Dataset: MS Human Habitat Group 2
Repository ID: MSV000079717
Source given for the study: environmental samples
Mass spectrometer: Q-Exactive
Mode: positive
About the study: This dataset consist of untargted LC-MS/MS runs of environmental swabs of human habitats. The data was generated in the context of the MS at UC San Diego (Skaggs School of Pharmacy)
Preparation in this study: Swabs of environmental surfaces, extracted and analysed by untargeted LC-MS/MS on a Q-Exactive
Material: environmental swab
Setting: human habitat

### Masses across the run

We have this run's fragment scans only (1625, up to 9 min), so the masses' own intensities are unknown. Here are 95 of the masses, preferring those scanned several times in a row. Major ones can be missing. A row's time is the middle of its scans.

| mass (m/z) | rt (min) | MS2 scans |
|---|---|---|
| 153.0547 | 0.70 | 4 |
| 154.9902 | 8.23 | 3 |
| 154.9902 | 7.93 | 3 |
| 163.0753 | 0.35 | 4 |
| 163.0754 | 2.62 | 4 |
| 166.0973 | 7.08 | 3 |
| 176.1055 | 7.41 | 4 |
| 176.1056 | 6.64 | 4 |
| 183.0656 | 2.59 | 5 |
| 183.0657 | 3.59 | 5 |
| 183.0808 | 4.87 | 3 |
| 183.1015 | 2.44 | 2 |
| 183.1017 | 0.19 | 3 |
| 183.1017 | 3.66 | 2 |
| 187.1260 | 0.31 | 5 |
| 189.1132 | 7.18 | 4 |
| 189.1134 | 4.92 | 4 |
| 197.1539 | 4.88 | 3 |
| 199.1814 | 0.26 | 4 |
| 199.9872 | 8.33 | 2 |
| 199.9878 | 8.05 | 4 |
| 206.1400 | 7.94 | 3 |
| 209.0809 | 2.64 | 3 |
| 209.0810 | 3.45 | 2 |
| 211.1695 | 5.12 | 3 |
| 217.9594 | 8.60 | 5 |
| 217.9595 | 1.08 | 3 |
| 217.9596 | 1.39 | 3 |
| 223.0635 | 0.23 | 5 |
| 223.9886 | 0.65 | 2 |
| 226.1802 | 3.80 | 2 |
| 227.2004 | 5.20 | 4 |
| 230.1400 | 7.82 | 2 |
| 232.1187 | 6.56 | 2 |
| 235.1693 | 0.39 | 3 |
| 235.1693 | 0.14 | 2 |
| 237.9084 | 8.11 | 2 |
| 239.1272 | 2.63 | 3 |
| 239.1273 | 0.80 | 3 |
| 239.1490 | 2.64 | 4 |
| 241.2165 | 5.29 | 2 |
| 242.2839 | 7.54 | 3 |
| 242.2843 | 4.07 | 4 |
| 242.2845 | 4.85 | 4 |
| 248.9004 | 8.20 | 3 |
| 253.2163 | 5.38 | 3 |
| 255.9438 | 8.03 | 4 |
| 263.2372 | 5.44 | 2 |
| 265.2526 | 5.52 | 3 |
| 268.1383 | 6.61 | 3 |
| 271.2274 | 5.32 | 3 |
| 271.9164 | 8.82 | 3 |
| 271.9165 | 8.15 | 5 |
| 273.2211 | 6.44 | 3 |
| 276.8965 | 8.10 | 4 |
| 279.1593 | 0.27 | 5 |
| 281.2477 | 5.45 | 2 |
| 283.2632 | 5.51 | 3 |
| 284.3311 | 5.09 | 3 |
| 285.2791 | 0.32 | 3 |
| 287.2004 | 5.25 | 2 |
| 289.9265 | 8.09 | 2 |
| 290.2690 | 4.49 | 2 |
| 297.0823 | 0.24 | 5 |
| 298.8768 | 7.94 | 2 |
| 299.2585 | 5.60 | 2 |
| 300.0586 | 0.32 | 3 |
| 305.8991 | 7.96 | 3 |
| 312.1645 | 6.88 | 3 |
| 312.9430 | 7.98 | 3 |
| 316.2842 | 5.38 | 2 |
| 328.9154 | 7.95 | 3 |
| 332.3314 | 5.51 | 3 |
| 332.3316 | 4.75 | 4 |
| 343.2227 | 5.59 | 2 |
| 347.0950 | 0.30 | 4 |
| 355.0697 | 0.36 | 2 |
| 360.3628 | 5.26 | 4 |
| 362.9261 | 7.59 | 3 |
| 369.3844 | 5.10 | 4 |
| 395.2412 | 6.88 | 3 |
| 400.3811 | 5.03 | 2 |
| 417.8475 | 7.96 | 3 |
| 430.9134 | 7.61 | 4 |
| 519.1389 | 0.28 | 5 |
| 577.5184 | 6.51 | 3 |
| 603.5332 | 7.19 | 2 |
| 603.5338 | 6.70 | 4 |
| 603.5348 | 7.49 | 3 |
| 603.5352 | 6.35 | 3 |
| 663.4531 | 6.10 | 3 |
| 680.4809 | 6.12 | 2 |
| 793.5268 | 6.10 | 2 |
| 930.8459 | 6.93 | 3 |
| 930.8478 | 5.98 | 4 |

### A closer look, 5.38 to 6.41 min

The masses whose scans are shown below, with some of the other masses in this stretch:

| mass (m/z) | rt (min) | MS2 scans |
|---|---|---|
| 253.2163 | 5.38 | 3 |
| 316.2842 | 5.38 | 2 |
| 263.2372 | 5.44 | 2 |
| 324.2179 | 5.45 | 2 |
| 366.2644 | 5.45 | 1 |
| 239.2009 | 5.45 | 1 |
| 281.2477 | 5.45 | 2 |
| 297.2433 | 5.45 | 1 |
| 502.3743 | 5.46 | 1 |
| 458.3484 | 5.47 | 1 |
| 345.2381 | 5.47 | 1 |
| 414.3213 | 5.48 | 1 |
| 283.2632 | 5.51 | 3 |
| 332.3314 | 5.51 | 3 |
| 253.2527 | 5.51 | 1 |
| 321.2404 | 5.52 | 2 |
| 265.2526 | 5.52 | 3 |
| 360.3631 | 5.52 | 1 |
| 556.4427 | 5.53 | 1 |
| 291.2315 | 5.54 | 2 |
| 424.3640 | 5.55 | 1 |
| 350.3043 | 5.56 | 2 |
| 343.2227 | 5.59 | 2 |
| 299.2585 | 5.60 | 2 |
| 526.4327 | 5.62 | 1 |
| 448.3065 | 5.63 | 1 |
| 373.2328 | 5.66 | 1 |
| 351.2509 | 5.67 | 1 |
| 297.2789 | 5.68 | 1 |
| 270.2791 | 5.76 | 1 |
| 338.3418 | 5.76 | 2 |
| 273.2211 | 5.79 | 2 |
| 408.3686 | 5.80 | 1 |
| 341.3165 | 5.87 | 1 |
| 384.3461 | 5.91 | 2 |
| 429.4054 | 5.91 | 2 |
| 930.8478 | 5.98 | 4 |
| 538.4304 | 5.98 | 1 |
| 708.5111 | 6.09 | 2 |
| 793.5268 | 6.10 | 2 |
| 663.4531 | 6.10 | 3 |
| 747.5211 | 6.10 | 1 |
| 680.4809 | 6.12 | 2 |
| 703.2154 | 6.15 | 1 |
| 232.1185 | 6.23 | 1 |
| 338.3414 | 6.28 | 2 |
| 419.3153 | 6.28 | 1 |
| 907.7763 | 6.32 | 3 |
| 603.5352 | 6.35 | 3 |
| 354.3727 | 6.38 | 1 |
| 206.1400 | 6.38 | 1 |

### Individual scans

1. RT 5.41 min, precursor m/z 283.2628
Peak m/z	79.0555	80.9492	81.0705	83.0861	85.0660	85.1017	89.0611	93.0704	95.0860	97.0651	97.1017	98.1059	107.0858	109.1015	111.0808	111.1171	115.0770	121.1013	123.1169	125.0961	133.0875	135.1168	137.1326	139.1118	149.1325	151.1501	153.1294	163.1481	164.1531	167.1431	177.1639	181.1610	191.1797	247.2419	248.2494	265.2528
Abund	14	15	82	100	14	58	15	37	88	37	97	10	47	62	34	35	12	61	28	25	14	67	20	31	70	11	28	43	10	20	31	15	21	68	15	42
[M+H]+ of C18H34O2. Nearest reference: FA 18:1; the fit is partial. The chain is known only by its carbons and double bonds.
Annotated peaks:
  81.0705 C6H9+
  83.0861 C6H11+
  85.0660 C5H9O+ (C13H26O lost)
  85.1017 C6H13+ (C12H22O2 lost)
  93.0704 C7H9+
  95.0860 C7H11+ (C11H24O2 lost)
  97.0651 C6H9O+ (C12H26O lost)
  97.1017 C7H13+ (C11H22O2 lost)
  107.0858 C8H11+
  109.1015 C8H13+ (C10H22O2 lost)
  111.0808 C7H11O+ (C11H24O lost)
  111.1171 C8H15+ (C10H20O2 lost)
  121.1013 C9H13+
  123.1169 C9H15+ (C9H20O2 lost)
  125.0961 C8H13O+ (C10H22O lost)
  135.1168 C10H15+
  137.1326 C10H17+ (C8H18O2 lost)
  139.1118 C9H15O+ (C9H20O lost)
  149.1325 C11H17+
  167.1431 C11H19O+ (C7H16O lost)
  247.2419 C18H31+ (2 H2O lost)
  265.2528 C18H33O+ (H2O lost)

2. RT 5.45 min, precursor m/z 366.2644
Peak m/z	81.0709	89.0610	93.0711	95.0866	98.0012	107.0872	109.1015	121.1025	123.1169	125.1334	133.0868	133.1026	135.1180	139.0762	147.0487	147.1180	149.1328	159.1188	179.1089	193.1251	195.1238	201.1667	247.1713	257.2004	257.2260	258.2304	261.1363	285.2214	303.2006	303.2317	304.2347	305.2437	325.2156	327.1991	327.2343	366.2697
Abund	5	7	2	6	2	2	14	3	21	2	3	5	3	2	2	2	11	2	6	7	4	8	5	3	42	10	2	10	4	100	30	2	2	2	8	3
Likely formula C21H32O4 ([M+NH4]+, ion C21H36NO4+). Confidence 0.99.
Annotated peaks:
  81.0709 C6H9+
  95.0866 C7H11+
  109.1015 C8H13+
  123.1169 C9H15+
  133.1026 C10H13+
  149.1328 C11H17+
  247.1713 C16H23O2+ (C5H13NO2 lost)
  257.2260 C19H29+ (C2H7NO4 lost)
  285.2214 C20H29O+
  303.2317 C20H31O2+ (CH5NO2 lost)

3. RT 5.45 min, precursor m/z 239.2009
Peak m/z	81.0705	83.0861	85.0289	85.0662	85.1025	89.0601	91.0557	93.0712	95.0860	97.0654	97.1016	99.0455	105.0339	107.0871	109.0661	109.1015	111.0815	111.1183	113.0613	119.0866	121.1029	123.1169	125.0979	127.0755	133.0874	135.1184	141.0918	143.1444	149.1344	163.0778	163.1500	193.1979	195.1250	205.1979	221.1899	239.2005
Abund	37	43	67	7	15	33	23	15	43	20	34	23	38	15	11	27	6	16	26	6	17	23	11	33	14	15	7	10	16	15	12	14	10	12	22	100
The ion is C15H27O2+. Confidence 0.99.
Annotated peaks:
  81.0705 C6H9+ (C9H18O2 lost)
  83.0861 C6H11+ (C9H16O2 lost)
  85.0289 C4H5O2+ (C11H22 lost)
  95.0860 C7H11+ (C8H16O2 lost)
  97.0654 C6H9O+ (C9H18O lost)
  97.1016 C7H13+ (C8H14O2 lost)
  109.0661 C7H9O+ (C8H18O lost)
  109.1015 C8H13+ (C7H14O2 lost)
  111.0815 C7H11O+ (C8H16O lost)
  119.0866 C9H11+
  123.1169 C9H15+ (C6H12O2 lost)
  127.0755 C7H11O2+ (C8H16 lost)
  141.0918 C8H13O2+ (C7H14 lost)
  143.1444 C9H19O+ (C6H8O lost)
  221.1899 C15H25O+ (H2O lost)
  239.2005 precursor

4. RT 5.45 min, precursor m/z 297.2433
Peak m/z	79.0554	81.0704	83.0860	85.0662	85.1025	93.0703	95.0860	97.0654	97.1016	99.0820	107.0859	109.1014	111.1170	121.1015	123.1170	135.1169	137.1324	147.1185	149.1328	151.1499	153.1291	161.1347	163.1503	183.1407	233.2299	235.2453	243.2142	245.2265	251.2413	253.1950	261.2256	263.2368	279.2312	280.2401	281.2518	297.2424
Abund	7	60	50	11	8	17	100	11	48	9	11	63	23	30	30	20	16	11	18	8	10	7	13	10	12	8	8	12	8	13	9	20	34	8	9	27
The ion is C18H33O3+. Confidence 1.00.
Annotated peaks:
  79.0554 C6H7+
  81.0704 C6H9+
  83.0860 C6H11+
  93.0703 C7H9+
  95.0860 C7H11+
  97.0654 C6H9O+
  97.1016 C7H13+
  107.0859 C8H11+ (C10H22O3 lost)
  109.1014 C8H13+ (C10H20O3 lost)
  111.1170 C8H15+ (C10H18O3 lost)
  121.1015 C9H13+ (C9H20O3 lost)
  123.1170 C9H15+ (C9H18O3 lost)
  135.1169 C10H15+ (C8H18O3 lost)
  137.1324 C10H17+ (C8H16O3 lost)
  149.1328 C11H17+ (C7H16O3 lost)
  279.2312 C18H31O2+ (H2O lost)
  297.2424 precursor

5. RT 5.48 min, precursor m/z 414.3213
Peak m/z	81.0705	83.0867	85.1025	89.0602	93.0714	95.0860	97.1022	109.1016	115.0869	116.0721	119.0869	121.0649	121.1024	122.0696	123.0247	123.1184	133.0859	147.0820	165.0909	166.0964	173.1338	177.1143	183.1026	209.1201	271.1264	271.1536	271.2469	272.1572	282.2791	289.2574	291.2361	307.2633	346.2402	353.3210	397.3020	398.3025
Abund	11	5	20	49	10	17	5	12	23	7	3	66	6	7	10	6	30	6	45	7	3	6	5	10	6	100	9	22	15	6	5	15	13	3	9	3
Likely formula C23H40O5 ([M+NH4]+, ion C23H44NO5+). Confidence 0.94.
Annotated peaks:
  81.0705 C6H9+
  83.0867 C6H11+
  95.0860 C7H11+
  97.1022 C7H13+
  109.1016 C8H13+
  121.0649 C8H9O+
  121.1024 C9H13+
  165.0909 C10H13O2+
  183.1026 C10H15O3+
  271.1536 C14H23O5+ (C9H21N lost)
  282.2791 C18H36NO+ (C5H8O4 lost)
  307.2633 C20H35O2+ (C3H9NO3 lost)

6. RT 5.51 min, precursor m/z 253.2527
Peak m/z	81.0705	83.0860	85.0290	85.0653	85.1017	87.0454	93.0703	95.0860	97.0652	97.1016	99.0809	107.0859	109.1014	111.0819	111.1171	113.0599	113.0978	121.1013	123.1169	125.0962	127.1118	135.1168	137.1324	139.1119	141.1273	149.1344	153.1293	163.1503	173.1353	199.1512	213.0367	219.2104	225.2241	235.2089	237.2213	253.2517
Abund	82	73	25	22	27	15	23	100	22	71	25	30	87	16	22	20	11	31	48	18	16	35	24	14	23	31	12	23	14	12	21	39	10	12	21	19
The ion is C17H33O+. Confidence 1.00.
Annotated peaks:
  81.0705 C6H9+ (C11H24O lost)
  83.0860 C6H11+ (C11H22O lost)
  85.0653 C5H9O+ (C12H24 lost)
  85.1017 C6H13+ (C11H20O lost)
  93.0703 C7H9+
  95.0860 C7H11+ (C10H22O lost)
  97.0652 C6H9O+ (C11H24 lost)
  97.1016 C7H13+ (C10H20O lost)
  99.0809 C6H11O+ (C11H22 lost)
  107.0859 C8H11+
  109.1014 C8H13+ (C9H20O lost)
  111.1171 C8H15+ (C9H18O lost)
  121.1013 C9H13+
  123.1169 C9H15+ (C8H18O lost)
  125.0962 C8H13O+ (C9H20 lost)
  127.1118 C8H15O+ (C9H18 lost)
  135.1168 C10H15+
  137.1324 C10H17+ (C7H16O lost)
  139.1119 C9H15O+ (C8H18 lost)
  141.1273 C9H17O+ (C8H16 lost)
  219.2104 C16H27+
  237.2213 C16H29O+ (CH4 lost)
  253.2517 precursor

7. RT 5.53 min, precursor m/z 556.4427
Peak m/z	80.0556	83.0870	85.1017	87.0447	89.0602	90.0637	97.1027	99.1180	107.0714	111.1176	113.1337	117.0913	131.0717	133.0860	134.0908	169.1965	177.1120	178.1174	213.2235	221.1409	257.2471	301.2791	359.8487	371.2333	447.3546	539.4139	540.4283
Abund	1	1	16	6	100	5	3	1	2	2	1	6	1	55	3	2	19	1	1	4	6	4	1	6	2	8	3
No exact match. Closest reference: Polidocanol, CCCCCCCCCCCCOCCOCCOCCOCCOCCOCCOCCOCCOCCO ([M+NH4]+ 600.4681), shifted by -44.0262 (-C2H4O). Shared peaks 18, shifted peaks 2. That gives C28H58O9 ([M+NH4]+). The formula is firmer than the structure.
Annotated peaks:
  85.1017 C6H13+
  87.0447 C4H7O2+
  89.0602 C4H9O2+
  99.1180 C7H15+
  107.0714 C4H11O3+
  111.1176 C8H15+
  113.1337 C8H17+
  117.0913 C6H13O2+
  133.0860 C6H13O3+
  169.1965 C12H25+
  177.1120 C8H17O4+
  257.2471 C16H33O2+
  539.4139 C28H59O9+ (NH3 lost)

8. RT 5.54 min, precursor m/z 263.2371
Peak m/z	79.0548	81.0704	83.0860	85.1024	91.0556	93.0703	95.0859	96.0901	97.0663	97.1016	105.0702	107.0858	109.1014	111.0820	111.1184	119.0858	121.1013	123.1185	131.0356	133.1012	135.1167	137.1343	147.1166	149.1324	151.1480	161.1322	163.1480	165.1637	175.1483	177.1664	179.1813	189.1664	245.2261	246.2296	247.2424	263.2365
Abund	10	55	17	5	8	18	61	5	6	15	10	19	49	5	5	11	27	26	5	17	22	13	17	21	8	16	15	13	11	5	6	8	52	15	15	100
The ion is C18H31O+. Confidence 1.00. Likely class: Fatty Acyls.
Annotated peaks:
  79.0548 C6H7+ (C12H24O lost)
  81.0704 C6H9+ (C12H22O lost)
  83.0860 C6H11+ (C12H20O lost)
  85.1024 C6H13+ (C12H18O lost)
  93.0703 C7H9+ (C11H22O lost)
  95.0859 C7H11+ (C11H20O lost)
  97.1016 C7H13+ (C11H18O lost)
  105.0702 C8H9+ (C10H22O lost)
  107.0858 C8H11+ (C10H20O lost)
  109.1014 C8H13+ (C10H18O lost)
  119.0858 C9H11+ (C9H20O lost)
  121.1013 C9H13+ (C9H18O lost)
  133.1012 C10H13+ (C8H18O lost)
  135.1167 C10H15+ (C8H16O lost)
  147.1166 C11H15+ (C7H16O lost)
  149.1324 C11H17+ (C7H14O lost)
  151.1480 C11H19+ (C7H12O lost)
  161.1322 C12H17+ (C6H14O lost)
  163.1480 C12H19+ (C6H12O lost)
  165.1637 C12H21+ (C6H10O lost)
  175.1483 C13H19+ (C5H12O lost)
  245.2261 C18H29+ (H2O lost)
  263.2365 precursor

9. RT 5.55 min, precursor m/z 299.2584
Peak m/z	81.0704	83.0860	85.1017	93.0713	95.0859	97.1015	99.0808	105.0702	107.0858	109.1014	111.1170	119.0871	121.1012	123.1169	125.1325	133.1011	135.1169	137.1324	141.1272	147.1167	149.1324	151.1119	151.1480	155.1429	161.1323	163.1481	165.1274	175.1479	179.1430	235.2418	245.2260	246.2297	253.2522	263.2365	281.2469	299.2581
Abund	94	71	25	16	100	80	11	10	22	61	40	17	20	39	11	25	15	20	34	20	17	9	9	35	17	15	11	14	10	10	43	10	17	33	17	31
The ion is C18H35O3+. Confidence 1.00.
Annotated peaks:
  81.0704 C6H9+
  83.0860 C6H11+
  85.1017 C6H13+
  95.0859 C7H11+
  97.1015 C7H13+
  99.0808 C6H11O+
  105.0702 C8H9+
  107.0858 C8H11+
  109.1014 C8H13+ (C10H22O3 lost)
  111.1170 C8H15+ (C10H20O3 lost)
  121.1012 C9H13+
  123.1169 C9H15+ (C9H20O3 lost)
  125.1325 C9H17+ (C9H18O3 lost)
  133.1011 C10H13+
  135.1169 C10H15+
  137.1324 C10H17+ (C8H18O3 lost)
  141.1272 C9H17O+ (C9H18O2 lost)
  147.1167 C11H15+
  149.1324 C11H17+
  151.1119 C10H15O+
  151.1480 C11H19+ (C7H16O3 lost)
  155.1429 C10H19O+ (C8H16O2 lost)
  161.1323 C12H17+
  163.1481 C12H19+
  235.2418 C17H31+ (CH2O2 + H2O lost)
  245.2260 C18H29+ (3 H2O lost)
  253.2522 C17H33O+ (CH2O2 lost)
  263.2365 C18H31O+ (2 H2O lost)
  281.2469 C18H33O2+ (H2O lost)
  299.2581 precursor

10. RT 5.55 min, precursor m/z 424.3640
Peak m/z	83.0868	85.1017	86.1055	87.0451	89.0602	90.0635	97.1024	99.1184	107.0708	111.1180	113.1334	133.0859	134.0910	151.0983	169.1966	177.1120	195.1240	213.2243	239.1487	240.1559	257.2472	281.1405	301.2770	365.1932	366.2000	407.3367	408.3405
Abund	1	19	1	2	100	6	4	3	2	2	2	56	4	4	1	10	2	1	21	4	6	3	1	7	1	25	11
[M+NH4]+ of C22H46O6: Laureth-5, CCCCCCCCCCCCOCCOCCOCCOCCOCCO, or an isomer much like it. Confidence 0.94.
Possible structures for C22H46O6 [M+NH4]+ (probability):
  Laureth-5, CCCCCCCCCCCCOCCOCCOCCOCCOCCO (50%)
  not listed (50%)
Annotated peaks:
  85.1017 C6H13+
  239.1487 C10H23O6+ (C12H27N lost)
  407.3367 C22H47O6+ (NH3 lost)

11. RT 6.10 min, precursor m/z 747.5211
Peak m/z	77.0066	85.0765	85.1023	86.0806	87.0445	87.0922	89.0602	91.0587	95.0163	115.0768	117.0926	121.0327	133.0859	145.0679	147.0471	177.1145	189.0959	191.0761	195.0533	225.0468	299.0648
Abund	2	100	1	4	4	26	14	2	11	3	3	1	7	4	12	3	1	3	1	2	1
Ion formula probably C38H76NaO12+. This ion alone may not settle the call. Much of the strong signal is not assigned to this ion.

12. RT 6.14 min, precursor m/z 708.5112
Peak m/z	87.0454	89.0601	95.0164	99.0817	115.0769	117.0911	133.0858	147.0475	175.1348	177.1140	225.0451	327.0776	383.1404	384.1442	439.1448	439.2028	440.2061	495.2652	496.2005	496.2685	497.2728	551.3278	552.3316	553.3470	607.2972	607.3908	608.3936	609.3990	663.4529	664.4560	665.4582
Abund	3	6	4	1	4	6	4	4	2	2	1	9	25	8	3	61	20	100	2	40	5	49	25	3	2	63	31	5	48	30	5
Neutral losses: C2H7N to 663.4529. By mass alone: 89.0601 C4H9O2+. No confident formula. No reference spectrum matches.

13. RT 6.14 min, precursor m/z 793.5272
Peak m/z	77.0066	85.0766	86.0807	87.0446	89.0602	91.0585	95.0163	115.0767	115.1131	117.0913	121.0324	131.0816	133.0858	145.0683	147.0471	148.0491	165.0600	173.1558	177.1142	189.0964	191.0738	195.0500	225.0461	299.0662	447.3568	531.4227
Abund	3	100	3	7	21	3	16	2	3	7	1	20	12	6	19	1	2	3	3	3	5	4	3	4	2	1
By mass alone: 131.0816 C5H11N2O2+, 89.0602 C4H9O2+, 87.0446 C4H7O2+, 85.0766 C4H9N2+. Possible markers: 89.0602 (polyethylene glycol unit). No confident formula. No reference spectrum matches.

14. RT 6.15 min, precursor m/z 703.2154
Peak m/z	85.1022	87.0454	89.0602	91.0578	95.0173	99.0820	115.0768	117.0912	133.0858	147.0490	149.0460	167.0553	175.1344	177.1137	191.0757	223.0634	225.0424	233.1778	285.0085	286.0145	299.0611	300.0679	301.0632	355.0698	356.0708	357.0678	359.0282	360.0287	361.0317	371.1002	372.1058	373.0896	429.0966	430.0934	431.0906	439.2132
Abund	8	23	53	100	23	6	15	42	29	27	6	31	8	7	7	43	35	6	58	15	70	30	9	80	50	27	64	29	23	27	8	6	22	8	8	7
Reads as siloxane background ion. Confidence 0.95.

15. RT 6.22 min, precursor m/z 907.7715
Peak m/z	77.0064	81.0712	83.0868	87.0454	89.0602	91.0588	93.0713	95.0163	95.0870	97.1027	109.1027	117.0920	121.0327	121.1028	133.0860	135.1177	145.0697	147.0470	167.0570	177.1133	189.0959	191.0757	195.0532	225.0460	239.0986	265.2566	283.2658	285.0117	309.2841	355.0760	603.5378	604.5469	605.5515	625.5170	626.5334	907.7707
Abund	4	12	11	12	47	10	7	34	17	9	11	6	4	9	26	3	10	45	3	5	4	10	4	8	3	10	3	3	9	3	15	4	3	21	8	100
The ion is C57H104NaO6+. This ion alone may not settle the call.

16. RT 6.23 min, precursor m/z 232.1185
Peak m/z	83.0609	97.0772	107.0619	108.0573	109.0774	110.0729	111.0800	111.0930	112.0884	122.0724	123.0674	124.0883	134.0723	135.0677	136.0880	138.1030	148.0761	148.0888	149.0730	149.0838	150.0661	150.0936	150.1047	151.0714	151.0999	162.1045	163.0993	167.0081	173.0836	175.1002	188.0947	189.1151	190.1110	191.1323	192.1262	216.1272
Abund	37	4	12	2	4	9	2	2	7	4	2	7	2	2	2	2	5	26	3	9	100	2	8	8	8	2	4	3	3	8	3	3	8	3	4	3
Ion formula probably C11H14N5O+. The call may need more than this one scan. Confidence 0.67.
Annotated peaks:
  83.0609 C4H7N2+ (C7H7N3O lost)
  122.0724 C6H8N3+ (C5H6N2O lost)
  148.0761 C9H10NO+ (C2H4N4 lost)
  150.0661 C7H8N3O+ (C4H6N2 lost)

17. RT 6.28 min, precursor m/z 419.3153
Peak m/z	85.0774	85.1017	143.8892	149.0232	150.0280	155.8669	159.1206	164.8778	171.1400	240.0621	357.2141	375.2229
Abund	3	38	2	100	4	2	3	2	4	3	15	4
Tentatively Diisononyl phthalate, CC(C)CCCCCCOC(=O)c1ccccc1C(=O)OCCCCCCC(C)C or a related isomer (C26H42O4, [M+H]+). Confidence 0.55. Likely class: Benzene and substituted derivatives.
Annotated peaks:
  85.1017 C6H13+
  149.0232 C8H5O3+

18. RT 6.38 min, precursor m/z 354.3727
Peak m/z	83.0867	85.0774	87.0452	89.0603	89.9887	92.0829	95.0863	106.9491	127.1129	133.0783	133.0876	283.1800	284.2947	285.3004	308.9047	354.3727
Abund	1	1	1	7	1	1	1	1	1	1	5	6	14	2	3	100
[M+H]+ of C23H47NO; probably amylamine-C18:0, CCCCCCCCCCCCCCCCCC(=O)NCCCCC or a near isomer.

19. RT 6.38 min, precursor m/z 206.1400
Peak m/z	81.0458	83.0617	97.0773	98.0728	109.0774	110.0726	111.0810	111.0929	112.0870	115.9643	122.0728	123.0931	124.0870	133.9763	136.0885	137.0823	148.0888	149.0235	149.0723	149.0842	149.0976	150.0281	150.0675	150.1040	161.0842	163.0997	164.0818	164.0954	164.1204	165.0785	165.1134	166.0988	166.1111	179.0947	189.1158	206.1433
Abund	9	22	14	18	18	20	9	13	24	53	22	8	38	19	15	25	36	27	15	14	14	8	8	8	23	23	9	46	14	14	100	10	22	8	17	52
By mass alone: 124.0870 C6H10N3+, 112.0870 C5H10N3+, 111.0929 C6H11N2+, 109.0774 C6H9N2+, 97.0773 C5H9N2+, 81.0458 C4H5N2+. No confident formula. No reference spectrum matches.

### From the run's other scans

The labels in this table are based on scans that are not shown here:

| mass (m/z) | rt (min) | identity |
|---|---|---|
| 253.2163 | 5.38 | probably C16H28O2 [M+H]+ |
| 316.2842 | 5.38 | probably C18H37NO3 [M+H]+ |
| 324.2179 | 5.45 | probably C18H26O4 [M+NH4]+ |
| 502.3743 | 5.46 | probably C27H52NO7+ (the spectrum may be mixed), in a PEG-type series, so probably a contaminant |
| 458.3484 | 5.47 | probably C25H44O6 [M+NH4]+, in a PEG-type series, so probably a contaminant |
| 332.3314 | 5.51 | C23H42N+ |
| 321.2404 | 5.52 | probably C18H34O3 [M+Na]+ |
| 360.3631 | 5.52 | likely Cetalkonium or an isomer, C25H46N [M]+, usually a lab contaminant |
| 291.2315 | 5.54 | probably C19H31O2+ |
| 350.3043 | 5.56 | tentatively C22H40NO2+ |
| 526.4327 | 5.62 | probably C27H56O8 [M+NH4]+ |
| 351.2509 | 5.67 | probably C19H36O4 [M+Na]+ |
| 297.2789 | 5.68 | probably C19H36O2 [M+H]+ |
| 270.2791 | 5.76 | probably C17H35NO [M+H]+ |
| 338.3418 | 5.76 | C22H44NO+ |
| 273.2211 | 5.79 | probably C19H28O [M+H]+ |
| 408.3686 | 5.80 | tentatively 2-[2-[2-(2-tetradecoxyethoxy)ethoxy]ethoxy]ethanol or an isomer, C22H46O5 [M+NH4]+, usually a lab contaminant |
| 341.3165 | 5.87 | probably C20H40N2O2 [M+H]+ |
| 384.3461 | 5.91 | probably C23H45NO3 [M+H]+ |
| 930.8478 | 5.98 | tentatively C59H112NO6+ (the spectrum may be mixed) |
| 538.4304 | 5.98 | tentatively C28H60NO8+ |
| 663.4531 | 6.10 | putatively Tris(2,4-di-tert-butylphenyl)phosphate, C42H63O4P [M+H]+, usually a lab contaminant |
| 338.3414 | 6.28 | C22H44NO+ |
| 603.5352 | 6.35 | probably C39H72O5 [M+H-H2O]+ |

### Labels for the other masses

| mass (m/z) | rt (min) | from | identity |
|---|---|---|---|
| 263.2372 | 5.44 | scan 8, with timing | probably [M+H-2H2O]+ of the molecule that gives 321.2404 (C18H34O3) |
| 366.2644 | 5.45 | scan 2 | probably C21H32O4 [M+NH4]+ |
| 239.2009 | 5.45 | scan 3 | C15H27O2+ |
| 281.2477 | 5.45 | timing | probably [M+H-H2O]+ of the molecule that gives 321.2404 (C18H34O3) |
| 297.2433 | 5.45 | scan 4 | C18H33O3+ |
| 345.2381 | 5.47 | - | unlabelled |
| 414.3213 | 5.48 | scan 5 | probably C23H40O5 [M+NH4]+, in a PEG-type series, so probably a contaminant |
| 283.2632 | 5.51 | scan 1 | tentatively FA 18:1 or an isomer, C18H34O2 [M+H]+ |
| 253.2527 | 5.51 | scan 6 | C17H33O+ |
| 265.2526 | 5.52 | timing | probably [M+H-H2O]+ of the molecule that gives 283.2632 (tentatively FA 18:1 or an isomer) |
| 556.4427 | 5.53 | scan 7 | probably C28H58O9 [M+NH4]+, in a PEG-type series, so probably a contaminant |
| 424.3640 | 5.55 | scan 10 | Laureth-5 or an isomer, C22H46O6 [M+NH4]+, usually a lab contaminant |
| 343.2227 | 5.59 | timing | probably [M+2Na-H]+ of the molecule that gives 321.2404 (C18H34O3) |
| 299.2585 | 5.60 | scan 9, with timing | probably [M+H]+ of the molecule that gives 321.2404 (C18H34O3) |
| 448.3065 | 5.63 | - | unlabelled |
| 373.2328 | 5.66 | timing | probably [M+2Na-H]+ of the molecule that gives 351.2509 (C19H36O4) |
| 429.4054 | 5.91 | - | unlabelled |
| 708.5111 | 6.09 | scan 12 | unlabelled |
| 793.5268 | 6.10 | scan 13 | unlabelled |
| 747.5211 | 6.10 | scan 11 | tentatively C38H76NaO12+ (the spectrum may be mixed) |
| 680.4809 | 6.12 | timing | probably [M+NH4]+ of the molecule that gives 663.4531 (putatively Tris(2,4-di-tert-butylphenyl)phosphate), usually a lab contaminant |
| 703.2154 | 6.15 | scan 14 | probably a siloxane background ion |
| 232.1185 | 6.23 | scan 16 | tentatively C11H14N5O+ |
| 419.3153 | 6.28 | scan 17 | tentatively Diisononyl phthalate or an isomer, C26H42O4 [M+H]+, usually a lab contaminant |
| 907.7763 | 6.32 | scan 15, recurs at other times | probably C57H104NaO6+ (perhaps background, or a peak's tail) |
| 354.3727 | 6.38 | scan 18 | likely amylamine-C18:0 or an isomer, C23H47NO [M+H]+ |
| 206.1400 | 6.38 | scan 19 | unlabelled |

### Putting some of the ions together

- At 5.51 min, 2 masses probably come from one molecule, tentatively FA 18:1 or an isomer (C18H34O2): 283.2632 [M+H]+ and 265.2526 [M+H-H2O]+.
- At 5.52 min, 5 masses probably come from one molecule, C18H34O3: 321.2404 [M+Na]+, 299.2585 [M+H]+, 281.2477 [M+H-H2O]+, 263.2372 [M+H-2H2O]+ and 343.2227 [M+2Na-H]+.
- At 5.67 min, 2 masses probably come from one molecule, C19H36O4: 351.2509 [M+Na]+ and 373.2328 [M+2Na-H]+.
- At 6.10 min, 2 masses probably come from one molecule, putatively Tris(2,4-di-tert-butylphenyl)phosphate (C42H63O4P), usually a lab contaminant: 663.4531 [M+H]+ and 680.4809 [M+NH4]+.